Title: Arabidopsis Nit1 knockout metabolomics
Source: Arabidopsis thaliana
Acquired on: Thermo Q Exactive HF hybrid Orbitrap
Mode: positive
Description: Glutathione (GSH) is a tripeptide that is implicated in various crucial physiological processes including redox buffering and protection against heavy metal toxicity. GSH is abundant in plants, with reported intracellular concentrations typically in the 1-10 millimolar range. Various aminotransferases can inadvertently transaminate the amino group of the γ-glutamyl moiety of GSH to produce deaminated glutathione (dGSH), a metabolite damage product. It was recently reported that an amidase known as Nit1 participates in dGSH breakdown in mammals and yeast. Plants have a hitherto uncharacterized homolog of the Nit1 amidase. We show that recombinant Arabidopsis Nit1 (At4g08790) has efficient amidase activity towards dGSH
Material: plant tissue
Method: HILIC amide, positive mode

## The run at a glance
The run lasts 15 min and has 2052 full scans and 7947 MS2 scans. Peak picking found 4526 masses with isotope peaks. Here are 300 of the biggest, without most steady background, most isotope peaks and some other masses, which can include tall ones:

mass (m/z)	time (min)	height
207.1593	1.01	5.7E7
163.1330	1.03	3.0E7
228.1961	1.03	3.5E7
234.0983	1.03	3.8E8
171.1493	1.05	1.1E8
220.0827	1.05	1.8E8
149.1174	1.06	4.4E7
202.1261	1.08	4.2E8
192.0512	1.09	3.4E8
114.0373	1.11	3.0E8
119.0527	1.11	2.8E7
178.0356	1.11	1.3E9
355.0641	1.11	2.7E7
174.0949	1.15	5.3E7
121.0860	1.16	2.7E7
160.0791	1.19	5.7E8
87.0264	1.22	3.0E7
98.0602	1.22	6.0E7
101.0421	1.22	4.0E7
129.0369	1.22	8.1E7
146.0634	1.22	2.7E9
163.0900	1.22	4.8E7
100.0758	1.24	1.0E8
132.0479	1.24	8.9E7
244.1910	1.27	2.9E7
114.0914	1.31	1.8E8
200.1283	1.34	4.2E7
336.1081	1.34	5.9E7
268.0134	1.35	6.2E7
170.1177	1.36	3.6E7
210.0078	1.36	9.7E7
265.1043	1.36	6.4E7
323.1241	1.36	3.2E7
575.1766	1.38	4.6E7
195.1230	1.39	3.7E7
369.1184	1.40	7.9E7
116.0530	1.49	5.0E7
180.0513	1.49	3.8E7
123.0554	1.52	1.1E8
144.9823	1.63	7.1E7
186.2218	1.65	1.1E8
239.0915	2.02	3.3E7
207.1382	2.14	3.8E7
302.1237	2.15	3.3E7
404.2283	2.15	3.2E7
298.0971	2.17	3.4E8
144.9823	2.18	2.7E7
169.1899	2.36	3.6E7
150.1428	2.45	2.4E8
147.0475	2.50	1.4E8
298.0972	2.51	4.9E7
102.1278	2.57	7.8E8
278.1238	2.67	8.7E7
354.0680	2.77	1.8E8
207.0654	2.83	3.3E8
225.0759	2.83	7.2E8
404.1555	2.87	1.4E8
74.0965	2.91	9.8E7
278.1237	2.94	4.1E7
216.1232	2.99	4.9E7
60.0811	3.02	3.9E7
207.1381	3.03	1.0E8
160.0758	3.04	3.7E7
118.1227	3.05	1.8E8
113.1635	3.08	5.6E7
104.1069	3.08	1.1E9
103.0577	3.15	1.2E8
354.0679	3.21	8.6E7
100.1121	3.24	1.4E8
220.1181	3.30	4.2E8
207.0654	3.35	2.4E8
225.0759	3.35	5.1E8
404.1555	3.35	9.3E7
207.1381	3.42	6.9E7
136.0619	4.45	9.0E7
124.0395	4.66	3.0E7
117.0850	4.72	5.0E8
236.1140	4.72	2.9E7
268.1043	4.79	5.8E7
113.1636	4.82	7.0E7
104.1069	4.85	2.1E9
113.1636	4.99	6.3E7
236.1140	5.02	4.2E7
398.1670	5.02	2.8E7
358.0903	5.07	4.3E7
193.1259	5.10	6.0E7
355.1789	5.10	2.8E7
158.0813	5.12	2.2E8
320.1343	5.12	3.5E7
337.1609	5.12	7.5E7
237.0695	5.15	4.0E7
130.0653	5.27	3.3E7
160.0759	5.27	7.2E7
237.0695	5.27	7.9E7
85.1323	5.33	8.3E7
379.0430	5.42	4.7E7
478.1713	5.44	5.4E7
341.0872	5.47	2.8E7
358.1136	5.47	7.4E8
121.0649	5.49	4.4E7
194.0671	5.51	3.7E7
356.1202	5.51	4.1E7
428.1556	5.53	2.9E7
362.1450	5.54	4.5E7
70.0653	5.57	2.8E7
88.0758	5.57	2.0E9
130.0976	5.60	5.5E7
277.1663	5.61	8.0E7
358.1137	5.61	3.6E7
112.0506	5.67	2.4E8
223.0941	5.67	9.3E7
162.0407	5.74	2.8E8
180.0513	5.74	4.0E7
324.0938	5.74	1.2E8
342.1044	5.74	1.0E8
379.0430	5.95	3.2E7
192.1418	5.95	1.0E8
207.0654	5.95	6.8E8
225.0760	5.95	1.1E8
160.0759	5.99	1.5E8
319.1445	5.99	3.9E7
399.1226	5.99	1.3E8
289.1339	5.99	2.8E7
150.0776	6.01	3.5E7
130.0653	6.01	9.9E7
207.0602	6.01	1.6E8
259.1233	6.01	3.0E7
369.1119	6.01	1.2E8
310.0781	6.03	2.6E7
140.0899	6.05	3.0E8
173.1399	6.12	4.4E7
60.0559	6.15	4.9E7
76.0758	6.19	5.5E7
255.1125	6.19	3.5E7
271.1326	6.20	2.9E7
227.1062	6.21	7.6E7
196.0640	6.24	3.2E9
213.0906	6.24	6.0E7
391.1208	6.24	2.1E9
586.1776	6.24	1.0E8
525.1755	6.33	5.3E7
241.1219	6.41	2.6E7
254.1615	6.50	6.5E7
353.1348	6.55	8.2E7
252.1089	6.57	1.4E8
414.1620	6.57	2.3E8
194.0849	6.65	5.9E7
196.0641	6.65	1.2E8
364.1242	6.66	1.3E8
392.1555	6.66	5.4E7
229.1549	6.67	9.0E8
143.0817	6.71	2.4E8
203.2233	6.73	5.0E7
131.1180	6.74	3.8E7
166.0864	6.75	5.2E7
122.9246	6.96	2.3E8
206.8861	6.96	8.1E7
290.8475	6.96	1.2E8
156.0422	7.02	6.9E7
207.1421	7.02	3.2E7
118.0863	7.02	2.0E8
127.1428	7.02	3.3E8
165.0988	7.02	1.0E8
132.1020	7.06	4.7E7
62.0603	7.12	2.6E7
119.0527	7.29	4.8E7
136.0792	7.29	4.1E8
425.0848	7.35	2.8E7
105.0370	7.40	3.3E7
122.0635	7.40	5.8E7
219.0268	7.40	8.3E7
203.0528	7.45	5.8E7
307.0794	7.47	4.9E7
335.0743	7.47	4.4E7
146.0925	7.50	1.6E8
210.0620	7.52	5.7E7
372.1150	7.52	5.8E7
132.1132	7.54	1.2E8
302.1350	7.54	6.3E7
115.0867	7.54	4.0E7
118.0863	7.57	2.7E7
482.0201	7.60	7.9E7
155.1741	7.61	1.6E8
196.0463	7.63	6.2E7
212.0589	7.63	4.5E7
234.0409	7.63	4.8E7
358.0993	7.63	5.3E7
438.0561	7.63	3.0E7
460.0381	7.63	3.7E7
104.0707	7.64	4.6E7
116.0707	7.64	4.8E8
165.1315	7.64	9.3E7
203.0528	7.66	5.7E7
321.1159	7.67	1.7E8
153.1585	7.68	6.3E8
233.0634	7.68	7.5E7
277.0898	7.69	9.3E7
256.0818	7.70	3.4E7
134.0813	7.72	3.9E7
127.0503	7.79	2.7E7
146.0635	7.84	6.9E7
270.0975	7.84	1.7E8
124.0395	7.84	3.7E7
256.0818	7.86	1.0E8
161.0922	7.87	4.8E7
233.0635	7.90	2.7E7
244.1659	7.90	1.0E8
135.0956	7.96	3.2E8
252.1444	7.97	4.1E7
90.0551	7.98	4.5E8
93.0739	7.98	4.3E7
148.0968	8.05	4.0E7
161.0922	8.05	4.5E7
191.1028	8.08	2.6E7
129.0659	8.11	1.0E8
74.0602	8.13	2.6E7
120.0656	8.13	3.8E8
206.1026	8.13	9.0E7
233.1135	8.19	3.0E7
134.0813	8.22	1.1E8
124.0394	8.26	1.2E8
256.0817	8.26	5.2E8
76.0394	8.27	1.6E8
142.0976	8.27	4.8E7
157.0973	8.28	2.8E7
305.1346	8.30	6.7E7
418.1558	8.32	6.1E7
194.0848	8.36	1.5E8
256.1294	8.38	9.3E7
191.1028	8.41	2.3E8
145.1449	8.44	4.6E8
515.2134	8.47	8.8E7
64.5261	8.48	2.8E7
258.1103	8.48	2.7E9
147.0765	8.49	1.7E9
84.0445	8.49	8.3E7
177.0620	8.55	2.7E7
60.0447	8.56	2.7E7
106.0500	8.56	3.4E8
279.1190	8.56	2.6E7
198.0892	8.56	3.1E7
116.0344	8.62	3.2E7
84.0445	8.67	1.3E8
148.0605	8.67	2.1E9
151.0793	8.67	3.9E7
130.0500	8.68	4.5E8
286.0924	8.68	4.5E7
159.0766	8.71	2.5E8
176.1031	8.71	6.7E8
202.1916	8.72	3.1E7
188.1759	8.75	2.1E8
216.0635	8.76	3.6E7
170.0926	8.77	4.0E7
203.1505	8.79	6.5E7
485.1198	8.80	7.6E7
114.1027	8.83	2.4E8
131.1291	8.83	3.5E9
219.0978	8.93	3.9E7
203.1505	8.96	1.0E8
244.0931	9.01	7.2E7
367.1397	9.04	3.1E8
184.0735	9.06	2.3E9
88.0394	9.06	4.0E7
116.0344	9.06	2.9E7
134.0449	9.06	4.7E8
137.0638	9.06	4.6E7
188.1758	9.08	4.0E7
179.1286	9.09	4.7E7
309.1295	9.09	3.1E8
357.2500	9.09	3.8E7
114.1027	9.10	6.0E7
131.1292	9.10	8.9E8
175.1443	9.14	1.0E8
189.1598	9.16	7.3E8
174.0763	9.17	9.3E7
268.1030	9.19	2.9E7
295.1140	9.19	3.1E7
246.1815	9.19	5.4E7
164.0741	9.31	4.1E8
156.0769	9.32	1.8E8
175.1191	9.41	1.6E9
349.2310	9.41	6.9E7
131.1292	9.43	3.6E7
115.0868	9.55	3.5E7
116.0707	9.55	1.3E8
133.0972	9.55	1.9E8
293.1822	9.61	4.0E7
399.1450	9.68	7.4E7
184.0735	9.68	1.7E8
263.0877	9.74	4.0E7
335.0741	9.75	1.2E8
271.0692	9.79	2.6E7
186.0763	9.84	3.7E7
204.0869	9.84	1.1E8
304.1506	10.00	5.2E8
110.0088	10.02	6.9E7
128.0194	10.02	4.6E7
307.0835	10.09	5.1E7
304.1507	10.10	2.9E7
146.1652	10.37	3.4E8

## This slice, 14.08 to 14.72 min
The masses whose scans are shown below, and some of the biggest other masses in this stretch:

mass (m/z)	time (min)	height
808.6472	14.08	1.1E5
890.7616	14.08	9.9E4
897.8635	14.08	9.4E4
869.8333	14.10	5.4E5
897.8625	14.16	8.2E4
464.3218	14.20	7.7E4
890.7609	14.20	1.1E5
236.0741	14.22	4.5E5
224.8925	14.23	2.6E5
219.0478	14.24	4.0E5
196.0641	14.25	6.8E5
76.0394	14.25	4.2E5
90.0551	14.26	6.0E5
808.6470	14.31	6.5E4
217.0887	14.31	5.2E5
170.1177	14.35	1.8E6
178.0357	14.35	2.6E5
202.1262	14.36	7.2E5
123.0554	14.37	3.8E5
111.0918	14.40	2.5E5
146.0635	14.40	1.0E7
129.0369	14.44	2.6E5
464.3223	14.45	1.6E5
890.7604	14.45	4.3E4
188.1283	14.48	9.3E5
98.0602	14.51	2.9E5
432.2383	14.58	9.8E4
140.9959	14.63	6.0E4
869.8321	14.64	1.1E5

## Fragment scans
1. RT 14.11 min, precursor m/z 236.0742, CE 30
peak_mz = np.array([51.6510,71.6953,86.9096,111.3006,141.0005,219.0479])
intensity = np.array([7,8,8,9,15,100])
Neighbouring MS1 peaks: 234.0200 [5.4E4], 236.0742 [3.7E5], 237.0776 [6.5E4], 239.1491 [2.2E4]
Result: The ion is C12H14NO2S+.
Assigned peaks:
- 141.0005 C6H5O2S+ loss of C6H9N
- 219.0479 C12H11O2S+ loss of NH3

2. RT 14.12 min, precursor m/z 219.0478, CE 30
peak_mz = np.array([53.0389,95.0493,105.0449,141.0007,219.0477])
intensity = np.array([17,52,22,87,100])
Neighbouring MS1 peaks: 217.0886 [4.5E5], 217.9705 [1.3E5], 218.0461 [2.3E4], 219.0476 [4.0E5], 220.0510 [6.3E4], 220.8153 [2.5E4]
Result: Likely Diphenylsulfone, O=S(=O)(c1ccccc1)c1ccccc1 (C12H10O2S, [M+H]+). Likely class: Benzene and substituted derivatives.
Assigned peaks:
- 53.0389 C4H5+
- 95.0493 C6H7O+
- 141.0007 C6H5O2S+ (*S(=O)(=O)c1ccccc1)
- 219.0477 C12H11O2S+ precursor
Ranked candidates for C12H10O2S [M+H]+:
- Diphenylsulfone, O=S(=O)(c1ccccc1)c1ccccc1, p=0.90
- not listed, p=0.10

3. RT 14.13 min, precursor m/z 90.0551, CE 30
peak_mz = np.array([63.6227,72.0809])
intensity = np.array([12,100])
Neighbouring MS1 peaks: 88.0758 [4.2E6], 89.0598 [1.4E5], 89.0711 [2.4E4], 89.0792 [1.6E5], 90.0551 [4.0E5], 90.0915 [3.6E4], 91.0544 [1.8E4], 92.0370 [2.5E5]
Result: The ion is C3H8NO2+. A better scan would help confirm this. Some main peaks are unassigned, so the spectrum may be mixed.

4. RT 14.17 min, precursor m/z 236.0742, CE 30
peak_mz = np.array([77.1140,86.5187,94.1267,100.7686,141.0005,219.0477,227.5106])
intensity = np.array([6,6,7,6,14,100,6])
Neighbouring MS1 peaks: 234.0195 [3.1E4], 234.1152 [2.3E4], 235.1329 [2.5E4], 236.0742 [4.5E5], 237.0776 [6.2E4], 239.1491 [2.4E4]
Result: The ion is C12H14NO2S+.
Assigned peaks:
- 141.0005 C6H5O2S+ loss of C6H9N
- 219.0477 C12H11O2S+ loss of NH3

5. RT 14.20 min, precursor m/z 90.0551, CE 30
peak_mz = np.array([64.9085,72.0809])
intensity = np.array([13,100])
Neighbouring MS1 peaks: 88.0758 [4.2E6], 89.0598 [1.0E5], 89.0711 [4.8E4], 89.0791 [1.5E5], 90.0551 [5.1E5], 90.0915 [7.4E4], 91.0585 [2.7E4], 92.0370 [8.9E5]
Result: The ion is C3H8NO2+. A better scan would help confirm this. Some main peaks are unassigned, so the spectrum may be mixed.

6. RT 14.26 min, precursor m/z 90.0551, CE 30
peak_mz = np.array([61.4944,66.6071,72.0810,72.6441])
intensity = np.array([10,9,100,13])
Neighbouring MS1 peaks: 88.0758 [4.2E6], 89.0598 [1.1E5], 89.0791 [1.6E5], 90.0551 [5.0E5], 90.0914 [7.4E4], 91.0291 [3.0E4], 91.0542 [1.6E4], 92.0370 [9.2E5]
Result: The ion is C3H8NO2+. A better scan would help confirm this. Some main peaks are unassigned, so the spectrum may be mixed.

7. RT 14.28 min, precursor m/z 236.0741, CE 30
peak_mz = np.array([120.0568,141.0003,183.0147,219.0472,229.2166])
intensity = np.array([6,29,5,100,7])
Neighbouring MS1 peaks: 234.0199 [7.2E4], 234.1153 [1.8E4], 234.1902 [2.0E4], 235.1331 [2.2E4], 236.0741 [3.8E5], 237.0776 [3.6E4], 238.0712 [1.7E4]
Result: The ion is C12H14NO2S+.
Assigned peaks:
- 141.0003 C6H5O2S+ loss of C6H9N
- 219.0472 C12H11O2S+ loss of NH3

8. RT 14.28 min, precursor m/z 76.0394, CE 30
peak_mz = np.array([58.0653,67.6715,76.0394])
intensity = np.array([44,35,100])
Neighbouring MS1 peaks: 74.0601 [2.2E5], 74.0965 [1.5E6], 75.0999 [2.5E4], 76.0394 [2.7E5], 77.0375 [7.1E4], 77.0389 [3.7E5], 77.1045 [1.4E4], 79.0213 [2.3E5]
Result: Best ion formula, uncertain: C2H6NO2+. A better scan would help confirm this.

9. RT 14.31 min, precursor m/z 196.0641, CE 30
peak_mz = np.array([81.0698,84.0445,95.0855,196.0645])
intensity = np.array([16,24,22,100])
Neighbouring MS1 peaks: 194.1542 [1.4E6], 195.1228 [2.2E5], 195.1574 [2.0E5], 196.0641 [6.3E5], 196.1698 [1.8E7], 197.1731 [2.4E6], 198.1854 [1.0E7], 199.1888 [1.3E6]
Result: Likely MES, O=S(=O)(O)CCN1CCOCC1 (C6H13NO4S, [M+H]+). A better scan would help confirm this. The spectrum may be mixed.
Assigned peaks:
- 81.0698 C6H9+
- 84.0445 C4H6NO+
- 196.0645 C6H14NO4S+ precursor
Ranked candidates for C6H13NO4S [M+H]+:
- MES, O=S(=O)(O)CCN1CCOCC1, p=0.88
- not listed, p=0.12

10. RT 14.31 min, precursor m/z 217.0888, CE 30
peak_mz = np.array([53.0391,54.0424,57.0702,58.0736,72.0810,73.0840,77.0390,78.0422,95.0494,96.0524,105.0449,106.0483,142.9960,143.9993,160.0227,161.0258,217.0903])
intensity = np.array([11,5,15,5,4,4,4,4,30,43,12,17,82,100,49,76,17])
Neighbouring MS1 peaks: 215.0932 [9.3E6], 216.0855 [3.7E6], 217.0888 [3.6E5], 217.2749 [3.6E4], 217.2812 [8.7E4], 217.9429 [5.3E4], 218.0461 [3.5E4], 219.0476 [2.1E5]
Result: Probably not a sample metabolite as such: magnesium adduct ion, MgC4H16N3O4Na+.

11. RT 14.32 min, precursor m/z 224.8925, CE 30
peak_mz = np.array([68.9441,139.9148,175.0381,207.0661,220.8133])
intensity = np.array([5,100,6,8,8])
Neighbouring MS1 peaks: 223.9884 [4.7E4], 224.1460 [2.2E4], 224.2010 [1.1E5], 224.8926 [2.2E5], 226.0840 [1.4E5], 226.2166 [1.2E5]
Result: Probably not a sample metabolite as such: salt cluster ion, N2O6NaK2+. A better scan would help confirm this.

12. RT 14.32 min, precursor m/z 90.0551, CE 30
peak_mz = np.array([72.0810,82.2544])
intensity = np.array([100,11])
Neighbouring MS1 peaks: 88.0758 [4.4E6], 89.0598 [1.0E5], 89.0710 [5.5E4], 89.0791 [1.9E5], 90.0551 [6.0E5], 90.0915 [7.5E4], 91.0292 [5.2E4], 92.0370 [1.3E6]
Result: The ion is C3H8NO2+. A better scan would help confirm this. Some main peaks are unassigned, so the spectrum may be mixed.

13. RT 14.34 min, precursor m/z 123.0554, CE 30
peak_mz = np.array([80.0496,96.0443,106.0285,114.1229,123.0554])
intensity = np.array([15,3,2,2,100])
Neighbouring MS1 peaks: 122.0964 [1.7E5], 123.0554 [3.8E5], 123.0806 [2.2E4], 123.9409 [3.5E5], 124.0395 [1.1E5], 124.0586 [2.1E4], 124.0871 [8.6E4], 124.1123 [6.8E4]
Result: Likely Nicotinamide, NC(=O)c1cccnc1 (C6H6N2O, [M+H]+). Likely class: Pyridines and derivatives.
Assigned peaks:
- 80.0496 C5H6N+ loss of HNCO
- 96.0443 C5H6NO+ loss of HCN
- 106.0285 C6H4NO+ loss of NH3
- 123.0554 C6H7N2O+ precursor
Ranked candidates for C6H6N2O [M+H]+:
- Nicotinamide, NC(=O)c1cccnc1, p=0.74
- not listed, p=0.26

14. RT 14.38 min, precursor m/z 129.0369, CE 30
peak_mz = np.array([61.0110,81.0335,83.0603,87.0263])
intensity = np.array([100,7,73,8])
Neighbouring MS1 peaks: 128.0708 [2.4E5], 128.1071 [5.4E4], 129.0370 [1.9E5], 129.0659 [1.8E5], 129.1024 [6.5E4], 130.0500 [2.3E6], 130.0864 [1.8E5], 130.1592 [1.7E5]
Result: [M+H]+ of C6H8OS; best candidate, uncertain: Furfuryl methyl sulfide, CSCc1ccco1. The spectrum may be mixed.
Assigned peaks:
- 61.0110 C2H5S+ loss of C4H4O
- 81.0335 C5H5O+ loss of CH4S
- 87.0263 C4H7S+ loss of C2H2O
Ranked candidates for C6H8OS [M+H]+:
- Furfuryl methyl sulfide, CSCc1ccco1, p=0.64
- not listed, p=0.36

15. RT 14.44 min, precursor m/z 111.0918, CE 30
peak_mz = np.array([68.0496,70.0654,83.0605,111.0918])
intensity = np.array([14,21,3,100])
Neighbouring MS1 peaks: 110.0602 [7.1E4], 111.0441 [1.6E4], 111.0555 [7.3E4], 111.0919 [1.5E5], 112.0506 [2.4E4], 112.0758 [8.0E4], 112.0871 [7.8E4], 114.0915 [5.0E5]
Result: The ion is C6H11N2+.
Assigned peaks:
- 68.0496 C4H6N+ loss of C2H5N
- 70.0654 C4H8N+ loss of C2H3N
- 83.0605 C4H7N2+ loss of C2H4
- 111.0918 C6H11N2+ precursor

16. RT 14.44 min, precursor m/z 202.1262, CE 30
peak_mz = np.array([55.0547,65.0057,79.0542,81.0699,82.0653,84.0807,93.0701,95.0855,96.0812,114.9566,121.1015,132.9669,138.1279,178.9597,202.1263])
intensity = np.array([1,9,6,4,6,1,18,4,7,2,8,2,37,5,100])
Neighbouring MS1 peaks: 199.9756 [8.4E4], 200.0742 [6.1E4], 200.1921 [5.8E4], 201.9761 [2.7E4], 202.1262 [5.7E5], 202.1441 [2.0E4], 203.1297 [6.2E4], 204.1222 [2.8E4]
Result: C10H19NOS, [M+H]+: 9-methanesulfinylnonanenitrile or an isomer (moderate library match). CS(=O)CCCCCCCCC#N.
Assigned peaks:
- 79.0542 C6H7+
- 81.0699 C6H9+
- 82.0653 C5H8N+
- 93.0701 C7H9+
- 95.0855 C7H11+
- 96.0812 C6H10N+
- 121.1015 C9H13+
- 138.1279 C9H16N+ loss of CH4OS
- 202.1263 C10H20NOS+ precursor

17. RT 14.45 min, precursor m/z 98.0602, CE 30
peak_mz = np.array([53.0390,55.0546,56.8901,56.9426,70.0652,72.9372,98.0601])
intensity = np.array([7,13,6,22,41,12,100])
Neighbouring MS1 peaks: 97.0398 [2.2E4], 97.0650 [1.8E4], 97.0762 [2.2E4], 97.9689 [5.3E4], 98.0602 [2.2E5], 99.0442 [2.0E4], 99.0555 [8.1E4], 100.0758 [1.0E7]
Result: The ion is C5H8NO+. Possibly formed in the source.
Assigned peaks:
- 53.0390 C4H5+ loss of CH3NO
- 55.0546 C4H7+ loss of HNCO
- 70.0652 C4H8N+ loss of CO
- 98.0601 C5H8NO+ precursor

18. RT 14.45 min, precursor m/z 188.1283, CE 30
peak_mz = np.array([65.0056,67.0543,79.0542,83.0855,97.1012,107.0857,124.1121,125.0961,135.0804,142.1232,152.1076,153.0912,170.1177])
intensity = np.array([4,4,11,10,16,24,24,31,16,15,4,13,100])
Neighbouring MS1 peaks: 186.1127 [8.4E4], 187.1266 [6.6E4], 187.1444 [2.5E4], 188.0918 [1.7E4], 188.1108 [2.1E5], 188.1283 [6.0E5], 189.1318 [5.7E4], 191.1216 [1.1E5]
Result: C9H18NO3+; most likely C9H17NO3 as [M+H]+. No structure assigned. Likely class: Fatty Acyls.
Assigned peaks:
- 79.0542 C6H7+
- 83.0855 C6H11+
- 97.1012 C7H13+ loss of C2H5NO3
- 107.0857 C8H11+
- 124.1121 C8H14N+ loss of CH2O2 + H2O
- 125.0961 C8H13O+ loss of CH5NO2
- 135.0804 C9H11O+ loss of 2 H2O + NH3
- 142.1232 C8H16NO+ loss of CH2O2
- 153.0912 C9H13O2+ loss of H2O + NH3
- 170.1177 C9H16NO2+ loss of H2O
Ranked candidates for C9H17NO3 [M+H]+:
- 9-amino-9-oxononanoic acid, NC(=O)CCCCCCCC(=O)O, p=0.32
- 8-amino-7-oxononanoic acid, CC(N)C(=O)CCCCCC(=O)O, p=0.07
- 8-amino-2-methyl-8-oxooctanoic acid, CC(CCCCCC(N)=O)C(=O)O, p=0.05
- not listed, p=0.56

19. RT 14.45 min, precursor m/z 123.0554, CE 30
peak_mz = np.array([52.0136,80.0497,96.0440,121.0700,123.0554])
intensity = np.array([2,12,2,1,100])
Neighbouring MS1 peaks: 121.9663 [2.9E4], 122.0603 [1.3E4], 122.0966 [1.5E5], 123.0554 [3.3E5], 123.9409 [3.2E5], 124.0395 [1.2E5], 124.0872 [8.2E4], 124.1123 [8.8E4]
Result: C6H7N2O+; most likely C6H6N2O as [M+H]+. No structure assigned.
Assigned peaks:
- 80.0497 C5H6N+ loss of HNCO
- 96.0440 C5H6NO+ loss of HCN
- 123.0554 C6H7N2O+ precursor

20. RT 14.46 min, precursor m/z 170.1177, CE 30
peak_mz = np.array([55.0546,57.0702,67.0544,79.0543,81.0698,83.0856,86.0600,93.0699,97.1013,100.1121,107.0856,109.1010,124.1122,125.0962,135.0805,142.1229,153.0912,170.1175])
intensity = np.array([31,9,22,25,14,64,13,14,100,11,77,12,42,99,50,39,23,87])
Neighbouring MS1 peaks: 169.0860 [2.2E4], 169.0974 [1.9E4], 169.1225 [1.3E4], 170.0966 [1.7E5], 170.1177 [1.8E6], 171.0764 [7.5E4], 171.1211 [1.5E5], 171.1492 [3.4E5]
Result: The ion is C9H16NO2+.
Assigned peaks:
- 55.0546 C4H7+
- 57.0702 C4H9+
- 67.0544 C5H7+
- 79.0543 C6H7+ loss of C3H9NO2
- 81.0698 C6H9+ loss of C3H7NO2
- 83.0856 C6H11+ loss of C3H5NO2
- 86.0600 C4H8NO+ loss of C5H8O
- 93.0699 C7H9+ loss of C2H7NO2
- 97.1013 C7H13+ loss of C2H3NO2
- 100.1121 C6H14N+ loss of C3H2O2
- 107.0856 C8H11+ loss of CH5NO2
- 109.1010 C8H13+ loss of CH3NO2
- 124.1122 C8H14N+ loss of CH2O2
- 125.0962 C8H13O+ loss of CH3NO
- 135.0805 C9H11O+ loss of H2O + NH3
- 142.1229 C8H16NO+ loss of CO
- 153.0912 C9H13O2+ loss of NH3
- 170.1175 C9H16NO2+ precursor

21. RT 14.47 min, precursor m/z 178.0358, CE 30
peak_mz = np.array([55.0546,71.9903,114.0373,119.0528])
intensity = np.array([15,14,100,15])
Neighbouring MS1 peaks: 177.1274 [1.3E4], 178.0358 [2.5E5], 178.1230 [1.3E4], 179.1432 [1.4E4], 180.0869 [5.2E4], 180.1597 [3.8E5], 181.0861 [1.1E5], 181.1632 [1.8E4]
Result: sulforaphane, C[S+]([O-])CCCCN=C=S or a close isomer (C6H11NOS2, [M+H]+). Likely class: Sulfoxides.
Assigned peaks:
- 55.0546 C4H7+
- 71.9903 C2H2NS+
- 114.0373 C5H8NS+ loss of CH4OS
- 119.0528 C5H11OS+ loss of CHNS
Ranked candidates for C6H11NOS2 [M+H]+:
- sulforaphane, C[S+]([O-])CCCCN=C=S, p=0.47
- not listed, p=0.53

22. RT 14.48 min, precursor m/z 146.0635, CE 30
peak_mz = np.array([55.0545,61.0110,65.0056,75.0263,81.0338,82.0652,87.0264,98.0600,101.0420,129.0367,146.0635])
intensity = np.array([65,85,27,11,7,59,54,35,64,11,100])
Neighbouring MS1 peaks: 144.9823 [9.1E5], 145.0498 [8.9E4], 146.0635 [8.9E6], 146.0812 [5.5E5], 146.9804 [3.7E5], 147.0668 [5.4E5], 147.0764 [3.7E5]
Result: The ion is C6H12NOS+. Likely class: Sulfoxides.
Assigned peaks:
- 55.0545 C4H7+ loss of C2H5NOS
- 61.0110 C2H5S+ loss of C4H7NO
- 65.0056 CH5OS+ loss of C5H7N
- 75.0263 C3H7S+ loss of C3H5NO
- 81.0338 C5H5O+
- 82.0652 C5H8N+ loss of CH4OS
- 87.0264 C4H7S+ loss of C2H5NO
- 98.0600 C5H8NO+ loss of CH4S
- 101.0420 C5H9S+ loss of CH3NO
- 129.0367 C6H9OS+ loss of NH3
- 146.0635 C6H12NOS+ precursor

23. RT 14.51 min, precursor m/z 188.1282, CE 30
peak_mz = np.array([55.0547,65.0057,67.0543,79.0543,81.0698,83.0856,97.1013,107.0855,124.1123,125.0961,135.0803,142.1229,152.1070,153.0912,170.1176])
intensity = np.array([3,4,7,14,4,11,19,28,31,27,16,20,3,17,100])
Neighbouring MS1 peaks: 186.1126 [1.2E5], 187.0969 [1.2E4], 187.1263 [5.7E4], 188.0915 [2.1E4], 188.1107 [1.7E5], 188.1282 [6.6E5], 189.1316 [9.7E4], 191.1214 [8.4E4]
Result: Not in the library, but it fragments like Azelaic acid (O=C(O)CCCCCCCC(=O)O) offset by -0.9840 = +HN -O. (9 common, 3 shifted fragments) That gives C9H17NO3 ([M+H]+). The scaffold is a hypothesis.
Assigned peaks:
- 55.0547 C4H7+
- 67.0543 C5H7+
- 79.0543 C6H7+
- 81.0698 C6H9+
- 83.0856 C6H11+
- 97.1013 C7H13+ loss of C2H5NO3
- 107.0855 C8H11+
- 124.1123 C8H14N+ loss of CH2O2 + H2O
- 125.0961 C8H13O+ loss of CH5NO2
- 135.0803 C9H11O+ loss of 2 H2O + NH3
- 142.1229 C8H16NO+ loss of CH2O2
- 152.1070 C9H14NO+ loss of 2 H2O
- 153.0912 C9H13O2+ loss of H2O + NH3
- 170.1176 C9H16NO2+ loss of H2O

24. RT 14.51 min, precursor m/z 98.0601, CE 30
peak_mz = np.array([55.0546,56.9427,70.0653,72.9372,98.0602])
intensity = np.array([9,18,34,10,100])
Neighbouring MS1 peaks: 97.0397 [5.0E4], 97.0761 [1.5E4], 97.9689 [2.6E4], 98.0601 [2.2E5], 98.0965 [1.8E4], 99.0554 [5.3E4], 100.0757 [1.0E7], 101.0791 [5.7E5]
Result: The ion is C5H8NO+. Possibly formed in the source.
Assigned peaks:
- 55.0546 C4H7+ loss of HNCO
- 70.0653 C4H8N+ loss of CO
- 98.0602 C5H8NO+ precursor

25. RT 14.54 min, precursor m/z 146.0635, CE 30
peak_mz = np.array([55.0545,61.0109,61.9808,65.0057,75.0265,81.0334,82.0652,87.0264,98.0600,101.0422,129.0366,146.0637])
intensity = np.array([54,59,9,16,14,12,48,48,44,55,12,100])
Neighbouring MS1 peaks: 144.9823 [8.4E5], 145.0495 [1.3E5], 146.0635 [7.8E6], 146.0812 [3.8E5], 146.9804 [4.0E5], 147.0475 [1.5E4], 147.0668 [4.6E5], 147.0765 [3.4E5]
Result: The ion is C6H12NOS+. Likely class: Sulfoxides.
Assigned peaks:
- 55.0545 C4H7+ loss of C2H5NOS
- 61.0109 C2H5S+ loss of C4H7NO
- 65.0057 CH5OS+ loss of C5H7N
- 75.0265 C3H7S+ loss of C3H5NO
- 81.0334 C5H5O+
- 82.0652 C5H8N+ loss of CH4OS
- 87.0264 C4H7S+ loss of C2H5NO
- 98.0600 C5H8NO+ loss of CH4S
- 101.0422 C5H9S+ loss of CH3NO
- 129.0366 C6H9OS+ loss of NH3
- 146.0637 C6H12NOS+ precursor

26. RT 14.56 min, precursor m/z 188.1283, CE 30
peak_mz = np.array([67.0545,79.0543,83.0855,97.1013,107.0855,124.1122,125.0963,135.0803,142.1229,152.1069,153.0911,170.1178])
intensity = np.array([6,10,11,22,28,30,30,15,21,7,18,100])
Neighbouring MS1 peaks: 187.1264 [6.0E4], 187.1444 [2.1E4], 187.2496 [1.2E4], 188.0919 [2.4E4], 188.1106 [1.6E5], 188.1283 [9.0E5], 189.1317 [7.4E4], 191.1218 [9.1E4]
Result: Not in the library, but it fragments like Azelaic acid (O=C(O)CCCCCCCC(=O)O) offset by -0.9840 = +HN -O. (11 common, 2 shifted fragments) That gives C9H17NO3 ([M+H]+). The link is tentative.
Assigned peaks:
- 67.0545 C5H7+
- 79.0543 C6H7+
- 83.0855 C6H11+
- 97.1013 C7H13+ loss of C2H5NO3
- 107.0855 C8H11+
- 124.1122 C8H14N+ loss of CH2O2 + H2O
- 125.0963 C8H13O+ loss of CH5NO2
- 135.0803 C9H11O+ loss of 2 H2O + NH3
- 142.1229 C8H16NO+ loss of CH2O2
- 152.1069 C9H14NO+ loss of 2 H2O
- 153.0911 C9H13O2+ loss of H2O + NH3
- 170.1178 C9H16NO2+ loss of H2O

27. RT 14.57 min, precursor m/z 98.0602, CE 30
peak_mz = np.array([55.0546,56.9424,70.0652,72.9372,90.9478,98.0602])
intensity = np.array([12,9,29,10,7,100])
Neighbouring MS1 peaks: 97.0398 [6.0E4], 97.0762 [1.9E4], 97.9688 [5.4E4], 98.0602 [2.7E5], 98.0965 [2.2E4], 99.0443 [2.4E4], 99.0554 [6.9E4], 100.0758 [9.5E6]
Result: The ion is C5H8NO+. Possibly formed in the source.
Assigned peaks:
- 55.0546 C4H7+ loss of HNCO
- 70.0652 C4H8N+ loss of CO
- 98.0602 C5H8NO+ precursor

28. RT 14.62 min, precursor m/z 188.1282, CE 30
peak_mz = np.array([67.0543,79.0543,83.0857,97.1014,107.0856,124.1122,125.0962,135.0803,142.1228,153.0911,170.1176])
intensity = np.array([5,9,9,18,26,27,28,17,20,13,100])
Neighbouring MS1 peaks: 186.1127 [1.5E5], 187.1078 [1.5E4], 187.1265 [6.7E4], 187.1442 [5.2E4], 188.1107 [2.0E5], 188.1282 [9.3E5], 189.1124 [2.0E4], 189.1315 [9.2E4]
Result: C9H18NO3+; most likely C9H17NO3 as [M+H]+. No structure assigned.
Assigned peaks:
- 67.0543 C5H7+
- 79.0543 C6H7+
- 83.0857 C6H11+
- 97.1014 C7H13+ loss of C2H5NO3
- 107.0856 C8H11+
- 124.1122 C8H14N+ loss of CH2O2 + H2O
- 125.0962 C8H13O+ loss of CH5NO2
- 135.0803 C9H11O+ loss of 2 H2O + NH3
- 142.1228 C8H16NO+ loss of CH2O2
- 153.0911 C9H13O2+ loss of H2O + NH3
- 170.1176 C9H16NO2+ loss of H2O
Ranked candidates for C9H17NO3 [M+H]+:
- 9-amino-9-oxononanoic acid, NC(=O)CCCCCCCC(=O)O, p=0.33
- 8-amino-7-oxononanoic acid, CC(N)C(=O)CCCCCC(=O)O, p=0.07
- 8-amino-2-methyl-8-oxooctanoic acid, CC(CCCCCC(N)=O)C(=O)O, p=0.05
- not listed, p=0.55

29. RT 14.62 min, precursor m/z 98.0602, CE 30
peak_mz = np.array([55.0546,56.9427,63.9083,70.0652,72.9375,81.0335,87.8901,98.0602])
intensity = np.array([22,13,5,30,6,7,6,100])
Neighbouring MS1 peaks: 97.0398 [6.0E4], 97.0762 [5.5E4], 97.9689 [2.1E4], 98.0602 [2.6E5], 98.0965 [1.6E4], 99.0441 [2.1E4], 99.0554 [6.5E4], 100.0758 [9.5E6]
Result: The ion is C5H8NO+. Possibly formed in the source.
Assigned peaks:
- 55.0546 C4H7+ loss of HNCO
- 70.0652 C4H8N+ loss of CO
- 81.0335 C5H5O+ loss of NH3
- 98.0602 C5H8NO+ precursor

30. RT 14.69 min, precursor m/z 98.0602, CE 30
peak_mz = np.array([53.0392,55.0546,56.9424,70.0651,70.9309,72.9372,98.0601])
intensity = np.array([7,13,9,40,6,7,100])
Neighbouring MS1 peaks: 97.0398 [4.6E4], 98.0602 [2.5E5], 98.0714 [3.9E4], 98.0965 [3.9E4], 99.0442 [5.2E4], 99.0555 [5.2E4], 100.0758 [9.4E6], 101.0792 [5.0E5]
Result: The ion is C5H8NO+. Possibly formed in the source.
Assigned peaks:
- 53.0392 C4H5+ loss of CH3NO
- 55.0546 C4H7+ loss of HNCO
- 70.0651 C4H8N+ loss of CO
- 98.0601 C5H8NO+ precursor

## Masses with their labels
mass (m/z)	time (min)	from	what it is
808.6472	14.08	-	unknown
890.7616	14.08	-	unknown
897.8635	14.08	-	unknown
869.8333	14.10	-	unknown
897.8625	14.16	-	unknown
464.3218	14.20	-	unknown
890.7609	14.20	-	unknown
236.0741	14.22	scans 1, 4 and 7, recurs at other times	C12H14NO2S+ (perhaps background, or a peak's tail)
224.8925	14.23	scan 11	probably a salt cluster ion
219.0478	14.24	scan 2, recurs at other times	likely Diphenylsulfone, C12H10O2S [M+H]+, usually a lab contaminant (perhaps background, or a peak's tail)
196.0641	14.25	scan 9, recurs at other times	likely MES, C6H13NO4S [M+H]+ (the spectrum may be mixed), usually a lab contaminant (perhaps background, or a peak's tail)
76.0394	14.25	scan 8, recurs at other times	tentatively C2H6NO2+ (perhaps background, or a peak's tail)
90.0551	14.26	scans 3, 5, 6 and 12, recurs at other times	probably C3H8NO2+ (the spectrum may be mixed) (perhaps background, or a peak's tail)
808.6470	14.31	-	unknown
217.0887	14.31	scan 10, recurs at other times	probably a magnesium adduct ion (perhaps background, or a peak's tail)
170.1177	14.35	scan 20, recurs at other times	C9H16NO2+ (perhaps background, or a peak's tail)
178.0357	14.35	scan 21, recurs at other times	sulforaphane or an isomer, C6H11NOS2 [M+H]+ (perhaps background, or a peak's tail)
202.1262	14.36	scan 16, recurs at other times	tentatively 9-methanesulfinylnonanenitrile or an isomer, C10H19NOS [M+H]+ (perhaps background, or a peak's tail)
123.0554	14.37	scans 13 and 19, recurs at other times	likely Nicotinamide, C6H6N2O [M+H]+ (perhaps background, or a peak's tail)
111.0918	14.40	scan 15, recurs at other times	C6H11N2+ (perhaps background, or a peak's tail)
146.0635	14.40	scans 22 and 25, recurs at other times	C6H12NOS+ (perhaps background, or a peak's tail)
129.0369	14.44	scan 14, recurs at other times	tentatively Furfuryl methyl sulfide, C6H8OS [M+H]+ (the spectrum may be mixed) (perhaps background, or a peak's tail)
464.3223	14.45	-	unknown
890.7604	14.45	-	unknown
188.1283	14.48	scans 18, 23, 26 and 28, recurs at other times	probably C9H17NO3 [M+H]+ (perhaps background, or a peak's tail)
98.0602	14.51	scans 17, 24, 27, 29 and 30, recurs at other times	C5H8NO+ (perhaps background, or a peak's tail)
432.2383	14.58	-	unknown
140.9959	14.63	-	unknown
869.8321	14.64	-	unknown